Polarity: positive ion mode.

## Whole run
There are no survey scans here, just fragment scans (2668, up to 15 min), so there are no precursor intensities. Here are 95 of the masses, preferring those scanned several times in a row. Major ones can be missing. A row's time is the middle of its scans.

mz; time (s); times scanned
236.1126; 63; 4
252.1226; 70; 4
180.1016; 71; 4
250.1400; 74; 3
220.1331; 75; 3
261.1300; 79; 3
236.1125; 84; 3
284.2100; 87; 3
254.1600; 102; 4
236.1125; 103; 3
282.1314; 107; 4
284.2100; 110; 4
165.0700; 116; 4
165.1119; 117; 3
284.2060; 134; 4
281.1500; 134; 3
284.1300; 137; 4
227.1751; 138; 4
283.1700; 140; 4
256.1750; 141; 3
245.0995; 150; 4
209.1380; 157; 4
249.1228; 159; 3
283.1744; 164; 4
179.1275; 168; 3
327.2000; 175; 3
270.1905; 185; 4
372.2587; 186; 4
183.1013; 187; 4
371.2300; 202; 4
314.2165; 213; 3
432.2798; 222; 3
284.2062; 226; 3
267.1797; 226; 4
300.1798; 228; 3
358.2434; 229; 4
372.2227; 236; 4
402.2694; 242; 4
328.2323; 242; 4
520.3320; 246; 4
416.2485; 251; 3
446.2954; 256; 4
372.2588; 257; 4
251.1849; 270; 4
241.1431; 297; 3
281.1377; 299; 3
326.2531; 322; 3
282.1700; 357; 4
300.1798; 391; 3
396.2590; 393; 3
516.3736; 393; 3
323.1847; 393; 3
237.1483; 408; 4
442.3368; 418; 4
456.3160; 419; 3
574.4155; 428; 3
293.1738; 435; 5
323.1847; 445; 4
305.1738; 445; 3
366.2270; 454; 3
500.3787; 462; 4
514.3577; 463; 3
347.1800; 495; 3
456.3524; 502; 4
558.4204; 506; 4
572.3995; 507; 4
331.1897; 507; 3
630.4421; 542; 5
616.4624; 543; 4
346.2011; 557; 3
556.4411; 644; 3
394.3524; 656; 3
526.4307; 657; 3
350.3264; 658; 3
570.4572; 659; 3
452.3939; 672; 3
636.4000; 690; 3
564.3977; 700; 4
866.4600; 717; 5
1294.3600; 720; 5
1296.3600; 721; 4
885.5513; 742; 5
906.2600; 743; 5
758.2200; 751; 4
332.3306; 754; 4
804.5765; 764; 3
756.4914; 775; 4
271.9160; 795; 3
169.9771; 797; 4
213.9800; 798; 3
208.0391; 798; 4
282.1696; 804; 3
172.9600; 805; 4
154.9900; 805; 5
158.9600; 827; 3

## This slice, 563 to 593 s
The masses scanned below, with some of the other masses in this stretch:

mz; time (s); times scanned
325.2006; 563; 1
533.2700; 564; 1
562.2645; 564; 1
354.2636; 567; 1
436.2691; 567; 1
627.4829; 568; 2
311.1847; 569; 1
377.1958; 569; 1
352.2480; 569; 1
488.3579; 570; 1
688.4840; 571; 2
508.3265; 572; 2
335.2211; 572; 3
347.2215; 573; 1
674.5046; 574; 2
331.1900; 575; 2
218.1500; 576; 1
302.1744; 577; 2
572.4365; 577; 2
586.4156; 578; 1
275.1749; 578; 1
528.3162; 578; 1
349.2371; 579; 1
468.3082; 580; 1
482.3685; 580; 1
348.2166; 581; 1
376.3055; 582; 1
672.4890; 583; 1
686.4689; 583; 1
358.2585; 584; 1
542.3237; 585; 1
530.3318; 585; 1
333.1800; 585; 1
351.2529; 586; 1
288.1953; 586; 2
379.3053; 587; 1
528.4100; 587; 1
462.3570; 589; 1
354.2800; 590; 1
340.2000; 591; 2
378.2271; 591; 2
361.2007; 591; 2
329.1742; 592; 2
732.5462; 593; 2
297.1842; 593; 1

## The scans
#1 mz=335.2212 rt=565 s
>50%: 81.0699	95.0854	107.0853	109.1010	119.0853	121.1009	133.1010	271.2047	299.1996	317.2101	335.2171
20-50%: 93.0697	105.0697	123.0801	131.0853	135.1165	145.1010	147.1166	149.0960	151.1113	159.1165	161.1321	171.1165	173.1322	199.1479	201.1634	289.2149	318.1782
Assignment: Level 4: C20H30O4 | [M+H]+.
Assigned peaks: 81.0699 C6H9+ | 93.0697 C7H9+ | 95.0854 C7H11+ | 105.0697 C8H9+ | 107.0853 C8H11+ | 109.1010 C8H13+ | 119.0853 C9H11+ | 123.0801 C8H11O+ | 131.0853 C10H11+ | 135.1165 C10H15+ | 147.1166 C11H15+ | 149.0960 C10H13O+ | 151.1113 C10H15O+ | 159.1165 C12H15+ | 161.1321 C12H17+ | 171.1165 C13H15+ | 173.1322 C13H17+ | 199.1479 C15H19+ | 201.1634 C15H21+ | 271.2047 C19H27O+ | 289.2149 C19H29O2+ | 299.1996 C20H27O2+ | 317.2101 C20H29O3+ | 335.2171 C20H31O4+ (precursor)

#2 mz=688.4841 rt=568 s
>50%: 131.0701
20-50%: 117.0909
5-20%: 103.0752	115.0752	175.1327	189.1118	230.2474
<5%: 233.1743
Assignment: C33H70NO13+; most likely C33H66O13 as [M+NH4]+. No structure assigned.
Possible structures for C33H66O13 [M+NH4]+ (probability): 12% CC(O)COC(C)COC(C)COC(C)COC(C)COC(C)COC(C)COC(C)COC(C)COC(C)COC(C)C(=O)O (in silico) | 6% CC(O)COC(C)COC(C)COC(C)COC(C)COC(C)COC(C)COC(C)COC(C)COC(C)COCCC(=O)O | 82% other
Assigned peaks: 103.0752 C5H11O2+ | 115.0752 C6H11O2+ | 117.0909 C6H13O2+ | 131.0701 C6H11O3+ | 175.1327 C9H19O3+ | 189.1118 C9H17O4+ | 230.2474 C14H32NO+ | 233.1743 C12H25O4+

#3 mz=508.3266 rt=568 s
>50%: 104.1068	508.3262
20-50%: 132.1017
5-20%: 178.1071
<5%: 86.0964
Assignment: Likely CCC=CCC=CCC=CCC=CCC=CCC(=O)OCC(O)COC(OCC[N+](C)(C)C)C(=O)[O-] or a close isomer (C28H45NO7, [M+H]+).
Assigned peaks: 86.0964 C5H12N+ | 104.1068 C5H14NO+ | 132.1017 C6H14NO2+ | 178.1071 C7H16NO4+ | 508.3262 C28H46NO7+ (precursor)

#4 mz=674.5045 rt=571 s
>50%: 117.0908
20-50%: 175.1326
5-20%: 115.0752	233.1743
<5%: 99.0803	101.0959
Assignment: Likely PPG (11), CC(O)COC(C)COC(C)COC(C)COC(C)COC(C)COC(C)COC(C)COC(C)COC(C)COC(C)CO (C33H68O12, [M+NH4]+). Likely class: Organooxygen compounds.
Possible structures for C33H68O12 [M+NH4]+ (probability): 71% PPG (11), CC(O)COC(C)COC(C)COC(C)COC(C)COC(C)COC(C)COC(C)COC(C)COC(C)COC(C)CO | 29% other
Assigned peaks: 99.0803 C6H11O+ | 101.0959 C6H13O+ | 115.0752 C6H11O2+ | 117.0908 C6H13O2+ | 175.1326 C9H19O3+ | 233.1743 C12H25O4+

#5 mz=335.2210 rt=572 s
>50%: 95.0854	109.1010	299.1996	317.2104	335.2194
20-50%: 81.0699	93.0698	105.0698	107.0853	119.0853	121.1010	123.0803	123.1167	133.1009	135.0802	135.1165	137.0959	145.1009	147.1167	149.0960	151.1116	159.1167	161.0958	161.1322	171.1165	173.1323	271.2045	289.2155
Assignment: Composition C20H31O4+; not identified further.
Assigned peaks: 81.0699 C6H9+ | 93.0698 C7H9+ | 95.0854 C7H11+ | 105.0698 C8H9+ | 107.0853 C8H11+ | 109.1010 C8H13+ | 119.0853 C9H11+ | 123.0803 C8H11O+ | 123.1167 C9H15+ | 135.0802 C9H11O+ | 135.1165 C10H15+ | 137.0959 C9H13O+ | 147.1167 C11H15+ | 149.0960 C10H13O+ | 151.1116 C10H15O+ | 159.1167 C12H15+ | 161.0958 C11H13O+ | 161.1322 C12H17+ | 171.1165 C13H15+ | 173.1323 C13H17+ | 271.2045 C19H27O+ | 289.2155 C19H29O2+ | 299.1996 C20H27O2+ | 317.2104 C20H29O3+ | 335.2194 C20H31O4+ (precursor)

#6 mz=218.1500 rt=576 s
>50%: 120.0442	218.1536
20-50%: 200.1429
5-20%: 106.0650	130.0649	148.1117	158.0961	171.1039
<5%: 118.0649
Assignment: No confident match or formula.

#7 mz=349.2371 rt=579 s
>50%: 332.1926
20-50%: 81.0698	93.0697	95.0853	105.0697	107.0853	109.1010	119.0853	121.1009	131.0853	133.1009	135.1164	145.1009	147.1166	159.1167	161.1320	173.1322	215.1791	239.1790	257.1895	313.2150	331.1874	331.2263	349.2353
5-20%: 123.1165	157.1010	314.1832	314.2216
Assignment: C21H33O4+; most likely C21H32O4 as [M+H]+. No structure assigned.
Assigned peaks: 81.0698 C6H9+ | 93.0697 C7H9+ | 95.0853 C7H11+ | 105.0697 C8H9+ | 107.0853 C8H11+ | 109.1010 C8H13+ | 119.0853 C9H11+ | 123.1165 C9H15+ | 131.0853 C10H11+ | 135.1164 C10H15+ | 147.1166 C11H15+ | 157.1010 C12H13+ | 159.1167 C12H15+ | 161.1320 C12H17+ | 173.1322 C13H17+ | 215.1791 C16H23+ | 239.1790 C18H23+ | 257.1895 C18H25O+ | 313.2150 C21H29O2+ | 331.2263 C21H31O3+ | 349.2353 C21H33O4+ (precursor)

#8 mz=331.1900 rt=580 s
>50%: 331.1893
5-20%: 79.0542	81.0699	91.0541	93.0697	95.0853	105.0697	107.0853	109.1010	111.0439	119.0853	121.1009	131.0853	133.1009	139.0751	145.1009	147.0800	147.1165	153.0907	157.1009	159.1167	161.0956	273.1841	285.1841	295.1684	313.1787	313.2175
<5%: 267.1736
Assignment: Composition C20H27O4+; not identified further.
Assigned peaks: 79.0542 C6H7+ | 81.0699 C6H9+ | 91.0541 C7H7+ | 93.0697 C7H9+ | 95.0853 C7H11+ | 105.0697 C8H9+ | 107.0853 C8H11+ | 109.1010 C8H13+ | 111.0439 C6H7O2+ | 119.0853 C9H11+ | 131.0853 C10H11+ | 139.0751 C8H11O2+ | 147.0800 C10H11O+ | 147.1165 C11H15+ | 153.0907 C9H13O2+ | 157.1009 C12H13+ | 159.1167 C12H15+ | 161.0956 C11H13O+ | 267.1736 C19H23O+ | 273.1841 C18H25O2+ | 285.1841 C19H25O2+ | 295.1684 C20H23O2+ | 313.1787 C20H25O3+ | 331.1893 C20H27O4+ (precursor)

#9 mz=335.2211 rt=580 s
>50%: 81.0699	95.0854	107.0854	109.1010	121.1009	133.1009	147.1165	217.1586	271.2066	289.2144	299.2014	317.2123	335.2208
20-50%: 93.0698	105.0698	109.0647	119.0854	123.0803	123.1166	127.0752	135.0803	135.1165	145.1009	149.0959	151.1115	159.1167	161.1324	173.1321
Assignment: Composition C20H31O4+; not identified further.
Assigned peaks: 81.0699 C6H9+ | 93.0698 C7H9+ | 95.0854 C7H11+ | 105.0698 C8H9+ | 107.0854 C8H11+ | 109.0647 C7H9O+ | 109.1010 C8H13+ | 119.0854 C9H11+ | 123.0803 C8H11O+ | 123.1166 C9H15+ | 127.0752 C7H11O2+ | 135.0803 C9H11O+ | 135.1165 C10H15+ | 147.1165 C11H15+ | 149.0959 C10H13O+ | 151.1115 C10H15O+ | 159.1167 C12H15+ | 161.1324 C12H17+ | 173.1321 C13H17+ | 217.1586 C15H21O+ | 335.2208 C20H31O4+ (precursor)

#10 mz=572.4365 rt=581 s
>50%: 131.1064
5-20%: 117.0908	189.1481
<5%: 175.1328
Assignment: C28H62NO10+; most likely C28H58O10 as [M+NH4]+. No structure assigned. Likely class: Organooxygen compounds.
Possible structures for C28H58O10 [M+NH4]+ (probability): 24% COCC(C)OCC(C)OCC(C)OCC(C)OCC(C)OCC(C)OCC(C)OCC(C)OCC(C)O | 9% COC(C)COC(C)COC(C)COC(C)COC(C)COC(C)COC(C)COC(C)COC(C)CO | 67% other
Assigned peaks: 117.0908 C6H13O2+ | 131.1064 C7H15O2+ | 175.1328 C9H19O3+ | 189.1481 C10H21O3+

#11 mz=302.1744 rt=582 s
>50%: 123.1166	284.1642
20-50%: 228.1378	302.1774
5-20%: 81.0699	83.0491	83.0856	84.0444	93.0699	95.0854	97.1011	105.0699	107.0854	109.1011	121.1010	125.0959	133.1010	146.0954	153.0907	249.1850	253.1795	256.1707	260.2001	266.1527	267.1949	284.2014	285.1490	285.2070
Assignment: C18H24NO3+; most likely C18H23NO3 as [M+H]+. No structure assigned.
Assigned peaks: 81.0699 C6H9+ | 83.0491 C5H7O+ | 83.0856 C6H11+ | 84.0444 C4H6NO+ | 93.0699 C7H9+ | 95.0854 C7H11+ | 97.1011 C7H13+ | 105.0699 C8H9+ | 107.0854 C8H11+ | 109.1011 C8H13+ | 123.1166 C9H15+ | 125.0959 C8H13O+ | 146.0954 C10H12N+ | 153.0907 C9H13O2+ | 228.1378 C15H18NO+ | 266.1527 C18H20NO+ | 284.1642 C18H22NO2+ | 302.1774 C18H24NO3+ (precursor)

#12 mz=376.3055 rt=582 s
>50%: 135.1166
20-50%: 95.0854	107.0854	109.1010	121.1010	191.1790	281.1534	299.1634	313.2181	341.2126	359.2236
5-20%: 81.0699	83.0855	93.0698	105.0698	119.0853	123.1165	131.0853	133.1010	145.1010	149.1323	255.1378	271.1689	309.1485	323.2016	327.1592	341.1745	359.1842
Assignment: C20H42NO5+; most likely C20H38O5 as [M+NH4]+. No structure assigned.
Assigned peaks: 81.0699 C6H9+ | 83.0855 C6H11+ | 93.0698 C7H9+ | 95.0854 C7H11+ | 105.0698 C8H9+ | 107.0854 C8H11+ | 109.1010 C8H13+ | 119.0853 C9H11+ | 123.1165 C9H15+ | 131.0853 C10H11+ | 135.1166 C10H15+ | 149.1323 C11H17+ | 191.1790 C14H23+

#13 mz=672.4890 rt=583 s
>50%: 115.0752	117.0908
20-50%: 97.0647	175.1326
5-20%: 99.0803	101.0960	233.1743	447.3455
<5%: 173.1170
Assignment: C33H70NO12+; most likely C33H66O12 as [M+NH4]+. No structure assigned.
Possible structures for C33H66O12 [M+NH4]+ (probability): 13% CC(O)COC(C)COC(C)COC(C)COC(C)COC(C)COC(C)COC(C)COC(C)COC(C)COCC1CO1 (in silico) | 87% other
Assigned peaks: 97.0647 C6H9O+ | 99.0803 C6H11O+ | 101.0960 C6H13O+ | 115.0752 C6H11O2+ | 117.0908 C6H13O2+ | 173.1170 C9H17O3+ | 175.1326 C9H19O3+ | 233.1743 C12H25O4+

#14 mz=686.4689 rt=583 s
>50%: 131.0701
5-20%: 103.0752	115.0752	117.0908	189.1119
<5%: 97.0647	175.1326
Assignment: Tentative composition C33H68NO13+.
Assigned peaks: 97.0647 C6H9O+ | 103.0752 C5H11O2+ | 115.0752 C6H11O2+ | 117.0908 C6H13O2+ | 131.0701 C6H11O3+ | 175.1326 C9H19O3+ | 189.1119 C9H17O4+

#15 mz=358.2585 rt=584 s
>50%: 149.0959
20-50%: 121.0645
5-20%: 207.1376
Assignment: Candidate ion formulas, none certain: C19H36NO5+, score 0.86. Under C19H36NO5+: assigned ions: 149.0959 C10H13O+, 121.0645 C8H9O+.

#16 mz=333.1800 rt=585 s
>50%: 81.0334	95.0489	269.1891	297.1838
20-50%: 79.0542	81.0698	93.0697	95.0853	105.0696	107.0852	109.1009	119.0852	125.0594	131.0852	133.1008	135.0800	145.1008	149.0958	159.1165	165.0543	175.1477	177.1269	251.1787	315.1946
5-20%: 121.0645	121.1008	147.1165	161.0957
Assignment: Likely Isoxaben, CCC(C)(CC)c1cc(NC(=O)c2c(OC)cccc2OC)on1 (C18H24N2O4, [M+H]+). Another ion of the same compound would help confirm this.
Assigned peaks: 79.0542 C6H7+ | 81.0334 C5H5O+ | 81.0698 C6H9+ | 93.0697 C7H9+ | 95.0489 C6H7O+ | 95.0853 C7H11+ | 105.0696 C8H9+ | 107.0852 C8H11+ | 109.1009 C8H13+ | 119.0852 C9H11+ | 121.0645 C8H9O+ | 125.0594 C7H9O2+ | 131.0852 C10H11+ | 135.0800 C9H11O+ | 147.1165 C11H15+ | 149.0958 C10H13O+ | 159.1165 C12H15+ | 161.0957 C11H13O+ | 165.0543 C9H9O3+ (piece *C(=O)c1c(OC)cccc1OC) | 175.1477 C13H19+ | 177.1269 C12H17O+

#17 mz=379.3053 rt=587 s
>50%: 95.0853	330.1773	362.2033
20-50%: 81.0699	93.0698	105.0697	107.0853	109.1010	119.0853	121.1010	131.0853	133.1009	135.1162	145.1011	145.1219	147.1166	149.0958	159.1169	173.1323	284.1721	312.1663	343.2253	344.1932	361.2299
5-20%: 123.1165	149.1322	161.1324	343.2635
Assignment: Fragments with one fitting formula: 173.1323 C13H17+, 161.1324 C12H17+, 159.1169 C12H15+, 149.1322 C11H17+, 149.0958 C10H13O+, 147.1166 C11H15+, 145.1219 C8H17O2+, 135.1162 C10H15+, 131.0853 C10H11+, 123.1165 C9H15+, 119.0853 C9H11+, 109.1010 C8H13+, 107.0853 C8H11+, 105.0697 C8H9+, 95.0853 C7H11+, 93.0698 C7H9+, 81.0699 C6H9+.

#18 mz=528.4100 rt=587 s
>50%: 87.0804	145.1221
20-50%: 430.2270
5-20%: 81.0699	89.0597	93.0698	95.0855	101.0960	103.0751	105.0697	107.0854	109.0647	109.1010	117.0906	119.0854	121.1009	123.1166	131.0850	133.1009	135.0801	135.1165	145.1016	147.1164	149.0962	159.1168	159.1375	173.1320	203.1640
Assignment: [M+NH4]+ of C26H54O9; a weak lead is CCOCC(C)OCC(C)OCC(C)OCC(C)OCC(C)OCC(C)OCC(C)OCC(C)O or something close to it.
Possible structures for C26H54O9 [M+NH4]+ (probability): 34% CCOCC(C)OCC(C)OCC(C)OCC(C)OCC(C)OCC(C)OCC(C)OCC(C)O | 11% CCOC(C)COC(C)COC(C)COC(C)COC(C)COC(C)COC(C)COC(C)CO | 4% CCC(C)C(O)OCCCOCCCOCCCOCCCOCCCOCCCOCCCO | 51% other
Assigned peaks: 81.0699 C6H9+ | 87.0804 C5H11O+ | 89.0597 C4H9O2+ | 93.0698 C7H9+ | 95.0855 C7H11+ | 101.0960 C6H13O+ | 103.0751 C5H11O2+ | 105.0697 C8H9+ | 107.0854 C8H11+ | 109.0647 C7H9O+ | 109.1010 C8H13+ | 117.0906 C6H13O2+ | 119.0854 C9H11+ | 123.1166 C9H15+ | 131.0850 C10H11+ | 135.0801 C9H11O+ | 135.1165 C10H15+ | 145.1221 C8H17O2+ | 147.1164 C11H15+ | 149.0962 C10H13O+ | 159.1168 C12H15+ | 159.1375 C9H19O2+ | 173.1320 C13H17+ | 203.1640 C11H23O3+

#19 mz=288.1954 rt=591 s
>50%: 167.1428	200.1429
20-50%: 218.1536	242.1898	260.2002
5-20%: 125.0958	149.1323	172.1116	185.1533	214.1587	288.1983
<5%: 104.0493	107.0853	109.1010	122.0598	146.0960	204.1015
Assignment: Composition C18H26NO2+; not identified further.
Assigned peaks: 104.0493 C7H6N+ | 107.0853 C8H11+ | 109.1010 C8H13+ | 122.0598 C7H8NO+ | 125.0958 C8H13O+ | 146.0960 C10H12N+ | 149.1323 C11H17+ | 167.1428 C11H19O+ | 172.1116 C12H14N+ | 185.1533 C11H21O2+ | 200.1429 C14H18N+ | 204.1015 C12H14NO2+ | 214.1587 C15H20N+ | 218.1536 C14H20NO+ | 242.1898 C17H24N+ | 260.2002 C17H26NO+ | 288.1983 C18H26NO2+ (precursor)

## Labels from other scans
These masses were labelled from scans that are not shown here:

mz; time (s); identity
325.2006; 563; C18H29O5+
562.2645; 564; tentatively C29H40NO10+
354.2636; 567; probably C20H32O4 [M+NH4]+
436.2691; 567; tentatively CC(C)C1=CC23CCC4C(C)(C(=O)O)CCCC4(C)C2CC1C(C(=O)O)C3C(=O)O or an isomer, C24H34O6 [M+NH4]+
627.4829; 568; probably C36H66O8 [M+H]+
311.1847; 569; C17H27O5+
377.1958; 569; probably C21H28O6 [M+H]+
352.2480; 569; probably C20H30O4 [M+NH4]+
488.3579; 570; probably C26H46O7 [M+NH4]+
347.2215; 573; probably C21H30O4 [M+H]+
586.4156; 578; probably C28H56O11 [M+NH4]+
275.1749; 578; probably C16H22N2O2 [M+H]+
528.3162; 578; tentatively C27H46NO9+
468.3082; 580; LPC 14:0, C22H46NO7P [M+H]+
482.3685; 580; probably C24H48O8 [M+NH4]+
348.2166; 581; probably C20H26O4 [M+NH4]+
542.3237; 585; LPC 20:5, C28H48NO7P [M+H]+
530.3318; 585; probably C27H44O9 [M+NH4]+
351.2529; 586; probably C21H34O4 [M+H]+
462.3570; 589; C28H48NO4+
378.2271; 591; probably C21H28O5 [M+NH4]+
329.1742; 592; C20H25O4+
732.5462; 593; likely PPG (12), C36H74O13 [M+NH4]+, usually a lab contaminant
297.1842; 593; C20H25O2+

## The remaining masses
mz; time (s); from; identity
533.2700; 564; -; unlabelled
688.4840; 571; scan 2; probably C33H66O13 [M+NH4]+
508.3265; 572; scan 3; likely CCC=CCC=CCC=CCC=CCC=CCC(=O)OCC(O)COC(OCC[N+](C)(C)C)C(=O)[O-] or an isomer, C28H45NO7 [M+H]+
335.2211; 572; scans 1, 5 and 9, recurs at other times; probably C20H30O4 [M+H]+ (perhaps background, or a peak's tail)
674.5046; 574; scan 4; likely PPG (11), C33H68O12 [M+NH4]+, usually a lab contaminant
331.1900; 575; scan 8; C20H27O4+
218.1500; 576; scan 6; unlabelled
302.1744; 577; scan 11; probably C18H23NO3 [M+H]+
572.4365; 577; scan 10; probably C28H58O10 [M+NH4]+, in a PEG-type series, so probably a contaminant
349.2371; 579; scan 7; probably C21H32O4 [M+H]+
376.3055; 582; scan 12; probably C20H38O5 [M+NH4]+
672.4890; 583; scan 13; probably C33H66O12 [M+NH4]+
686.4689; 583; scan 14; tentatively C33H68NO13+
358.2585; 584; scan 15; unlabelled
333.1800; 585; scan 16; likely Isoxaben, C18H24N2O4 [M+H]+
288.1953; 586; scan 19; C18H26NO2+
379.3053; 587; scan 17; unlabelled
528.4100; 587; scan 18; tentatively CCOCC(C)OCC(C)OCC(C)OCC(C)OCC(C)OCC(C)OCC(C)OCC(C)O or an isomer, C26H54O9 [M+NH4]+, usually a lab contaminant
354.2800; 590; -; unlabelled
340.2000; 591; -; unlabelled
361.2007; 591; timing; probably [M+H]+ of the molecule that gives 378.2271 (C21H28O5)

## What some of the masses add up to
- At 591 s, 2 masses probably come from one molecule, C21H28O5: 378.2271 [M+NH4]+ and 361.2007 [M+H]+.